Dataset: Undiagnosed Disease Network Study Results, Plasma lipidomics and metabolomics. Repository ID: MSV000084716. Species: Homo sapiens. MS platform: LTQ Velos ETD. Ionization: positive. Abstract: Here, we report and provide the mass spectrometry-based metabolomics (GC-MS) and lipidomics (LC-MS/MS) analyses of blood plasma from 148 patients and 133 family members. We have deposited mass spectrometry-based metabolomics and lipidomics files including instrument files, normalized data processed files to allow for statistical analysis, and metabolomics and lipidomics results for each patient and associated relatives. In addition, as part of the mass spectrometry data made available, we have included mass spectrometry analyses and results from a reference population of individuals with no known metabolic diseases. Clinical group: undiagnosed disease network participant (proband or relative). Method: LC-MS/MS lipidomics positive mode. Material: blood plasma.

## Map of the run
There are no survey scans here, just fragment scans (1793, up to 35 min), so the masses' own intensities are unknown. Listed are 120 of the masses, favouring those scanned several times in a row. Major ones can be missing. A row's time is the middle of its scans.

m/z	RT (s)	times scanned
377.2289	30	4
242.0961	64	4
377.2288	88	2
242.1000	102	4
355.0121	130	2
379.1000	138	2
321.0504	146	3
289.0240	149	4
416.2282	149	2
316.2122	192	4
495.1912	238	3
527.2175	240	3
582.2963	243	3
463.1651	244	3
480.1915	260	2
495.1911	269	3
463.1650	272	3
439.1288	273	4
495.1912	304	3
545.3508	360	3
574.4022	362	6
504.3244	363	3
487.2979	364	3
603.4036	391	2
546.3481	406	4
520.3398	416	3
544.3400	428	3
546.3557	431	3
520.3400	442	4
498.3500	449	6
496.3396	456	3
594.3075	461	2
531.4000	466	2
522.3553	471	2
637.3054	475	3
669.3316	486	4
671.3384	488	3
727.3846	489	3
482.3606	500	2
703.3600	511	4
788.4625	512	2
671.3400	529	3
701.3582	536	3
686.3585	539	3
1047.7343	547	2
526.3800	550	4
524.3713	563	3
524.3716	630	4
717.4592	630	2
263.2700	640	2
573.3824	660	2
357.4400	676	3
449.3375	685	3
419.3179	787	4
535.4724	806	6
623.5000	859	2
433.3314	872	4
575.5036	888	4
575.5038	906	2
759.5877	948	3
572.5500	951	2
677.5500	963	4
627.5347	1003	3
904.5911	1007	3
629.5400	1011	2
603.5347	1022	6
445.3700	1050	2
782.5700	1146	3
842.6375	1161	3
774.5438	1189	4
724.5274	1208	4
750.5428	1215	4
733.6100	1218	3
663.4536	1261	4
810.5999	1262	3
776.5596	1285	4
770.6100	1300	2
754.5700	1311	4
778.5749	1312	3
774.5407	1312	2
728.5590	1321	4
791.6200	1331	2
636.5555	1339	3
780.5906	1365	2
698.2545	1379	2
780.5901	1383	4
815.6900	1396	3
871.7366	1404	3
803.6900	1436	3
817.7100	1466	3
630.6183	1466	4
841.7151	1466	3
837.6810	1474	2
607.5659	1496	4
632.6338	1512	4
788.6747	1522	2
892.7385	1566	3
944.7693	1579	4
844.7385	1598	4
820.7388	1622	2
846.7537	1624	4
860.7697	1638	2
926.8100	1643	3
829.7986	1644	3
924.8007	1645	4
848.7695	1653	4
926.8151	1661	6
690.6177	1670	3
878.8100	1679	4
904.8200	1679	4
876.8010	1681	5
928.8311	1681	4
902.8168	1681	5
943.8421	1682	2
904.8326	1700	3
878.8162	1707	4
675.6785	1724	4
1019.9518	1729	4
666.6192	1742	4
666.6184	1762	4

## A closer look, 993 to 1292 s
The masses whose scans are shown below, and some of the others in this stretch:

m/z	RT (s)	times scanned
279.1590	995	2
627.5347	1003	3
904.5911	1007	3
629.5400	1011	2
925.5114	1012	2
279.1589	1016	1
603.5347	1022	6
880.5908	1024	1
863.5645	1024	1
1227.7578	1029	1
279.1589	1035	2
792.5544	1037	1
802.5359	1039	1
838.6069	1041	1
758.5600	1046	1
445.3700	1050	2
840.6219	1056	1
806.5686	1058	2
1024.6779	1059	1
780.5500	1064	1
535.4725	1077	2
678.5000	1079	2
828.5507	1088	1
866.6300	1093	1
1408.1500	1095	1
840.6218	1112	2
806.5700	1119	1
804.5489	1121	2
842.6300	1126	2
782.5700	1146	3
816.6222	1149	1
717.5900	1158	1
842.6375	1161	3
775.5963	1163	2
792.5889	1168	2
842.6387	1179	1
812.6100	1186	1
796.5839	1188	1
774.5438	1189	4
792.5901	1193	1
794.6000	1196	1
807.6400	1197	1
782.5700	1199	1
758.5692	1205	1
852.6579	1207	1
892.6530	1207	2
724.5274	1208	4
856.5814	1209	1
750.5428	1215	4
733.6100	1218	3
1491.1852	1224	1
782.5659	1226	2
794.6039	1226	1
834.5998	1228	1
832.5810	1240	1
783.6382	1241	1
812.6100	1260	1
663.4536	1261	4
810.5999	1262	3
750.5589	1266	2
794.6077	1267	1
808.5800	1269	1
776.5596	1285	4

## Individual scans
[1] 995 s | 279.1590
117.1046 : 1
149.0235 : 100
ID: Likely formula C16H22O4 ([M+H]+, ion C16H23O4+). Estimated probability 0.81.
Fragment ions: 149.0235 C8H5O3+
Possible structures for C16H22O4 [M+H]+ (probability): 27% Dibutyl phthalate, CCCCOC(=O)c1ccccc1C(=O)OCCCC | 6% Diisobutyl phthalate, CC(C)COC(=O)c1ccccc1C(=O)OCC(C)C | 5% Octyl hydrogen phthalate, CCCCCCCCOC(=O)c1ccccc1C(=O)O | 62% not listed

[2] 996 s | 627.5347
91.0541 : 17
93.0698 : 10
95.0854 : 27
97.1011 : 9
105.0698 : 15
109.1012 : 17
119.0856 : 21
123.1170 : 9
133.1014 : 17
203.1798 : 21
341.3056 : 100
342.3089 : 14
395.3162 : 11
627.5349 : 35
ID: Ion formula probably C41H71O4+.
Fragment ions: 627.5349 precursor | 395.3162 C24H43O4+ | 341.3056 C21H41O3+ | 203.1798 C15H23+ | 133.1014 C10H13+ | 123.1170 C9H15+ | 119.0856 C9H11+ | 109.1012 C8H13+ | 105.0698 C8H9+ | 97.1011 C7H13+ | 95.0854 C7H11+ | 93.0698 C7H9+ | 91.0541 C7H7+

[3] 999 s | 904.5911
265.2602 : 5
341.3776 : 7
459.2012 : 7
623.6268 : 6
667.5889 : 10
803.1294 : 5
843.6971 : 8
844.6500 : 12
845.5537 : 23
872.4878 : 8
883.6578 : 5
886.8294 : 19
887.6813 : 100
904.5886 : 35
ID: Ion formula probably C47H87NO13P+. Some main peaks are unassigned, so the spectrum may be mixed.

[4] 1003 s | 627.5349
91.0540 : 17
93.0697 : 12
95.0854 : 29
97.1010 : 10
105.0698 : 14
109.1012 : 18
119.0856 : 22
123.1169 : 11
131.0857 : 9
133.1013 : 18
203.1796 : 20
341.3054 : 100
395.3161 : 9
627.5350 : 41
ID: Ion formula probably C41H71O4+.
Fragment ions: 627.5350 precursor | 395.3161 C24H43O4+ | 341.3054 C21H41O3+ | 203.1796 C15H23+ | 133.1013 C10H13+ | 131.0857 C10H11+ | 123.1169 C9H15+ | 119.0856 C9H11+ | 109.1012 C8H13+ | 105.0698 C8H9+ | 97.1010 C7H13+ | 95.0854 C7H11+ | 93.0697 C7H9+ | 91.0540 C7H7+

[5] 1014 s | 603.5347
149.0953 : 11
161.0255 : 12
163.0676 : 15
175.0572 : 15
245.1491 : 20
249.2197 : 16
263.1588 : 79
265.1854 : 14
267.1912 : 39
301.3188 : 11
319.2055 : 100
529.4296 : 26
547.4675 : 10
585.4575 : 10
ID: Ion formula probably C39H71O4+. Some main peaks are unassigned, so the spectrum may be mixed.

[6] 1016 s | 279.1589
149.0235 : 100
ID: Likely formula C16H22O4 ([M+H]+, ion C16H23O4+). This scan alone may not settle the call. Estimated probability 0.74.
Fragment ions: 149.0235 C8H5O3+
Possible structures for C16H22O4 [M+H]+ (probability): 25% Dibutyl phthalate, CCCCOC(=O)c1ccccc1C(=O)OCCCC | 5% Diisobutyl phthalate, CC(C)COC(=O)c1ccccc1C(=O)OCC(C)C | 4% Octyl hydrogen phthalate, CCCCCCCCOC(=O)c1ccccc1C(=O)O | 66% not listed

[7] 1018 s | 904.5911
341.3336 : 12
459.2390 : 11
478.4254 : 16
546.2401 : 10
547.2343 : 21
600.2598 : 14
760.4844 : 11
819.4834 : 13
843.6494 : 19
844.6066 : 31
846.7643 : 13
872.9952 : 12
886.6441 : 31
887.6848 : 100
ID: Ion formula probably C47H87NO13P+.

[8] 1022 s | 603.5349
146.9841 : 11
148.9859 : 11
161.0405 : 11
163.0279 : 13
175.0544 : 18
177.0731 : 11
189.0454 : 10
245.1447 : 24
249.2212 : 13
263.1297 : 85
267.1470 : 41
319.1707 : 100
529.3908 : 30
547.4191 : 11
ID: Ion formula C39H71O4+; adduct and structure open. This scan alone may not settle the call.

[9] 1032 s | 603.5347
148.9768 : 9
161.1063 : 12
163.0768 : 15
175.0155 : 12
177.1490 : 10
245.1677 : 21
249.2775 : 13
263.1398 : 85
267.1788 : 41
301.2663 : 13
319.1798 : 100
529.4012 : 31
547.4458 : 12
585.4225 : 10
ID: Ion formula C39H71O4+; adduct and structure open. This scan alone may not settle the call. Some main peaks are unassigned, so the spectrum may be mixed.

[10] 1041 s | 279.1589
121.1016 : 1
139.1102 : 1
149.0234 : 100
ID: Likely formula C16H22O4 ([M+H]+, ion C16H23O4+). Estimated probability 0.84. Class: Benzene and substituted derivatives.
Fragment ions: 149.0234 C8H5O3+
Possible structures for C16H22O4 [M+H]+ (probability): 27% Dibutyl phthalate, CCCCOC(=O)c1ccccc1C(=O)OCCCC | 5% Octyl hydrogen phthalate, CCCCCCCCOC(=O)c1ccccc1C(=O)O | 5% Diisobutyl phthalate, CC(C)COC(=O)c1ccccc1C(=O)OCC(C)C | 63% not listed

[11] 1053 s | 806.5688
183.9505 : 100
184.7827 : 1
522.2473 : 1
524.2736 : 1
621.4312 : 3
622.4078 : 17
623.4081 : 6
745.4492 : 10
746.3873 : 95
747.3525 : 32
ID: Ion formula probably C46H81NO8P+. Some main peaks are unassigned, so the spectrum may be mixed.

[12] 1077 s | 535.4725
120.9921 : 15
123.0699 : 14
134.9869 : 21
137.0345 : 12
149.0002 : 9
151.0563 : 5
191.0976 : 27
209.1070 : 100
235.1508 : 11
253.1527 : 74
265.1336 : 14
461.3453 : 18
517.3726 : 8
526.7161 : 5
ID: Ion formula C34H63O4+; adduct and structure open. This scan alone may not settle the call. Some main peaks are unassigned, so the spectrum may be mixed.

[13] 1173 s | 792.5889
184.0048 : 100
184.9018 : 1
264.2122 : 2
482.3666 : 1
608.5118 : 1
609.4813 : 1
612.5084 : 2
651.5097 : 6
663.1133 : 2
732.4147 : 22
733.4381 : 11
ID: Ion formula probably C46H83NO7P+. Some main peaks are unassigned, so the spectrum may be mixed.

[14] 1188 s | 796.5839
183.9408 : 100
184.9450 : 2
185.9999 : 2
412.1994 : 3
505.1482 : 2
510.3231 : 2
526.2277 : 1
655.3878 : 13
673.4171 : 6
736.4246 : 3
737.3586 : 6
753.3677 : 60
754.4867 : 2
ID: Ion formula C45H83NO8P+; adduct and structure open. This scan alone may not settle the call. Estimated probability 0.92.

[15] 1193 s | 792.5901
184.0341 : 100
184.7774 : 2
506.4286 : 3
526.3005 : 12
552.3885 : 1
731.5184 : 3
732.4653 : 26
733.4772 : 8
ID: Ion formula probably C46H83NO7P+. Some main peaks are unassigned, so the spectrum may be mixed.

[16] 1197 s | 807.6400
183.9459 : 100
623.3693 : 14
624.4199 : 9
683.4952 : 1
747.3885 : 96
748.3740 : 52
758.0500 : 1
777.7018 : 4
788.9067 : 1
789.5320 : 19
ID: Ion formula probably C47H88N2O6P+. This scan alone may not settle the call. Some main peaks are unassigned, so the spectrum may be mixed.

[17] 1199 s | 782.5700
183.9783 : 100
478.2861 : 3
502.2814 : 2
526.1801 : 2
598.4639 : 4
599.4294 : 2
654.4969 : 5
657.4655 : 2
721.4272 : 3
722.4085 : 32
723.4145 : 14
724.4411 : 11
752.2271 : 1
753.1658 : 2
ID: Ion formula probably C44H81NO8P+.

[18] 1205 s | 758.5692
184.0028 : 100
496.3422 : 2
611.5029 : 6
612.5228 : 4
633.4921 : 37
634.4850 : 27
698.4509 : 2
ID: A weak lead: PC 34:2, C42H80NO8P, [M+H]+. This scan alone may not settle the call. Estimated probability 0.62.

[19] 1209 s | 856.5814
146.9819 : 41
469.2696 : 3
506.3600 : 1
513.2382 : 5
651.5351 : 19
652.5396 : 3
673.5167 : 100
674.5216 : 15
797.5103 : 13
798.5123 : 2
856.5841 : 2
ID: A weak lead: PC 40:6, C48H84NO8P, [M+Na]+. Estimated probability 0.61.
Fragment ions: 856.5841 precursor | 797.5103 C45H75NaO8P+ (C3H9N lost) | 513.2382 C27H39NaO6P+ | 146.9819 C2H5NaO4P+

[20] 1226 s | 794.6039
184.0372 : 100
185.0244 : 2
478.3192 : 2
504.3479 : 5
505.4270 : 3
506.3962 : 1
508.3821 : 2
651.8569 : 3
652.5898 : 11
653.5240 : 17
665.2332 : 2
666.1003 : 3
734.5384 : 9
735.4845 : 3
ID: Likely formula C46H84NO7P ([M+H]+, ion C46H85NO7P+). This scan alone may not settle the call. Estimated probability 0.75.
Fragment ions: 184.0372 C4H11NO5P+

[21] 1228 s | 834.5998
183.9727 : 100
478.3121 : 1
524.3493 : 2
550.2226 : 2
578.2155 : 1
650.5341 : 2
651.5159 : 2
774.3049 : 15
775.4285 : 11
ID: Ion formula probably C48H85NO8P+. Some main peaks are unassigned, so the spectrum may be mixed.

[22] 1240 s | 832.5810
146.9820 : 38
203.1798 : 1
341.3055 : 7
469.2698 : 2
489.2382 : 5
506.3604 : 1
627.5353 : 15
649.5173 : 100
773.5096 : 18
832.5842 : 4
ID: A weak lead: PC 38:4, C46H84NO8P, [M+Na]+. Estimated probability 0.50.
Fragment ions: 832.5842 precursor | 773.5096 C43H75NaO8P+ (C3H9N lost) | 627.5353 C41H71O4+ | 489.2382 C25H39NaO6P+ | 341.3055 C21H41O3+ | 146.9820 C2H5NaO4P+

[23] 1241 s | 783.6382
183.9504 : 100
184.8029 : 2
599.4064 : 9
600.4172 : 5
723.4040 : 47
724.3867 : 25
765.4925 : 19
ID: Ion formula C45H88N2O6P+; adduct and structure open. This scan alone may not settle the call. Some main peaks are unassigned, so the spectrum may be mixed.

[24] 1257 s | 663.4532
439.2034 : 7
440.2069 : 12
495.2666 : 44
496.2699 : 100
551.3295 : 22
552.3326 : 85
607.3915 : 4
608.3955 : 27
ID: Likely Tris(2,4-di-tert-butylphenyl)phosphate, CC(C)(C)c1ccc(OP(=O)(Oc2ccc(C(C)(C)C)cc2C(C)(C)C)Oc2ccc(C(C)(C)C)cc2C(C)(C)C)c(C(C)(C)C)c1 (C42H63O4P, [M+H]+).

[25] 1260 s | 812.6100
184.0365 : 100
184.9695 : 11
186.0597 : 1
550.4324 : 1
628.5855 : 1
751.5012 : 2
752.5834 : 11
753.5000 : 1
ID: Ion formula probably C44H88NNaO8P+. This scan alone may not settle the call. Estimated probability 0.62.

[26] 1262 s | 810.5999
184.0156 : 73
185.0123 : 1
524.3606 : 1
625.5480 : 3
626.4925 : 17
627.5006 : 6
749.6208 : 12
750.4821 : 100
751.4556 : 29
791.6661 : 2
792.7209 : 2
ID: Ion formula probably C46H85NO8P+. Some main peaks are unassigned, so the spectrum may be mixed.

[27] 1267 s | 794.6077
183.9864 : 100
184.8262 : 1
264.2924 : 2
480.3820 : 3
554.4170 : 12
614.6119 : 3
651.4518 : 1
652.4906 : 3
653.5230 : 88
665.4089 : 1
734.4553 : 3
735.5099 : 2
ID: Ion formula probably C46H85NO7P+. This scan alone may not settle the call.

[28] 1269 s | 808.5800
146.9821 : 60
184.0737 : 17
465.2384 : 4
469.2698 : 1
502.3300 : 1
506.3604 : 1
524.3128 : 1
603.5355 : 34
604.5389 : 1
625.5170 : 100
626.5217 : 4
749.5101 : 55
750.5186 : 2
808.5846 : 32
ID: Ion formula C44H84NNaO8P+; adduct and structure open. Estimated probability 0.95.
Fragment ions: 808.5846 precursor | 749.5101 C41H75NaO8P+ (C3H9N lost) | 603.5355 C39H71O4+ | 465.2384 C23H39NaO6P+ | 146.9821 C2H5NaO4P+

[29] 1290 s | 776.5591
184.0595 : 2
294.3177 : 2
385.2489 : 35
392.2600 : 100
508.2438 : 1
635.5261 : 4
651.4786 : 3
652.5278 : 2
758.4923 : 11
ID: Likely the lipid PE 40:5 (C45H80NO8P, [M+H-H2O]+). Estimated probability 0.74.
Fragment ions: 392.2600 C26H34NO2+ | 385.2489 C21H38O4P+

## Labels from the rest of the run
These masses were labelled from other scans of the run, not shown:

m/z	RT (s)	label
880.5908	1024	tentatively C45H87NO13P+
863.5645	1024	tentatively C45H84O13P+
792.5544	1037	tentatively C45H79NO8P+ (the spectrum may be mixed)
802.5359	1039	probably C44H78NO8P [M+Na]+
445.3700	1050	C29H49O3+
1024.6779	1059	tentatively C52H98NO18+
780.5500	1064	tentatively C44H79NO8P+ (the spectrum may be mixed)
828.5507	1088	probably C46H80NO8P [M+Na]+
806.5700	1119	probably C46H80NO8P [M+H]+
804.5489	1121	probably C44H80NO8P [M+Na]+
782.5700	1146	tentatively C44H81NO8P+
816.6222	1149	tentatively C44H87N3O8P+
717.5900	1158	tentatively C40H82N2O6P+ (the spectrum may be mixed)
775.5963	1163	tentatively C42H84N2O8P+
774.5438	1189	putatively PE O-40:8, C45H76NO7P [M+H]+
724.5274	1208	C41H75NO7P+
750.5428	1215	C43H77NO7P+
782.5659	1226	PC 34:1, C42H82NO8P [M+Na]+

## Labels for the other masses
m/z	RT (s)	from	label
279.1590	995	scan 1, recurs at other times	probably C16H22O4 [M+H]+ (perhaps background, or a peak's tail)
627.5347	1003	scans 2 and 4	tentatively C41H71O4+
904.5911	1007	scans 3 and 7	tentatively C47H87NO13P+ (the spectrum may be mixed)
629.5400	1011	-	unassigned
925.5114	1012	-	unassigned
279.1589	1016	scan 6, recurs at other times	probably C16H22O4 [M+H]+ (perhaps background, or a peak's tail)
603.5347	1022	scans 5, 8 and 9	tentatively C39H71O4+ (the spectrum may be mixed)
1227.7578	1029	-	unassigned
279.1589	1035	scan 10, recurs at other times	probably C16H22O4 [M+H]+ (perhaps background, or a peak's tail)
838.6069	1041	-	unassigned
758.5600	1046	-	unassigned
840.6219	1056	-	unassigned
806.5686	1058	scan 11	tentatively C46H81NO8P+ (the spectrum may be mixed)
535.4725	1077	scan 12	probably C34H63O4+ (the spectrum may be mixed)
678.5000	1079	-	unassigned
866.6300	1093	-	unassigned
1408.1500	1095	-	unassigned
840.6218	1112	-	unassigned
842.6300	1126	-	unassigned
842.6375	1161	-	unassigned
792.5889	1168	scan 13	tentatively C46H83NO7P+ (the spectrum may be mixed)
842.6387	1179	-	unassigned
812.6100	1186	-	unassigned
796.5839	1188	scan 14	probably C45H83NO8P+
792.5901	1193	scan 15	tentatively C46H83NO7P+ (the spectrum may be mixed)
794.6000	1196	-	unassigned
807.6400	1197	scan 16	tentatively C47H88N2O6P+ (the spectrum may be mixed)
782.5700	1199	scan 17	tentatively C44H81NO8P+
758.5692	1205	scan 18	tentatively PC 34:2, C42H80NO8P [M+H]+
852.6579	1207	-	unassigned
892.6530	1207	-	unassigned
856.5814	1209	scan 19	tentatively PC 40:6, C48H84NO8P [M+Na]+
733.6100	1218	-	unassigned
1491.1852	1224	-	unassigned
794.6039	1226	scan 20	probably C46H84NO7P [M+H]+
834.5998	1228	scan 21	tentatively C48H85NO8P+ (the spectrum may be mixed)
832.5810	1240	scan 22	tentatively PC 38:4, C46H84NO8P [M+Na]+
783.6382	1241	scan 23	probably C45H88N2O6P+ (the spectrum may be mixed)
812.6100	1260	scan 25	tentatively C44H88NNaO8P+
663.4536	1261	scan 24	likely Tris(2,4-di-tert-butylphenyl)phosphate, C42H63O4P [M+H]+, usually a lab contaminant
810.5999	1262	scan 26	tentatively C46H85NO8P+ (the spectrum may be mixed)
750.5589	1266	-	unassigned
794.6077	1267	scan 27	tentatively C46H85NO7P+
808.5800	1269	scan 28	C44H84NNaO8P+
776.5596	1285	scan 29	likely PE 40:5, C45H80NO8P [M+H-H2O]+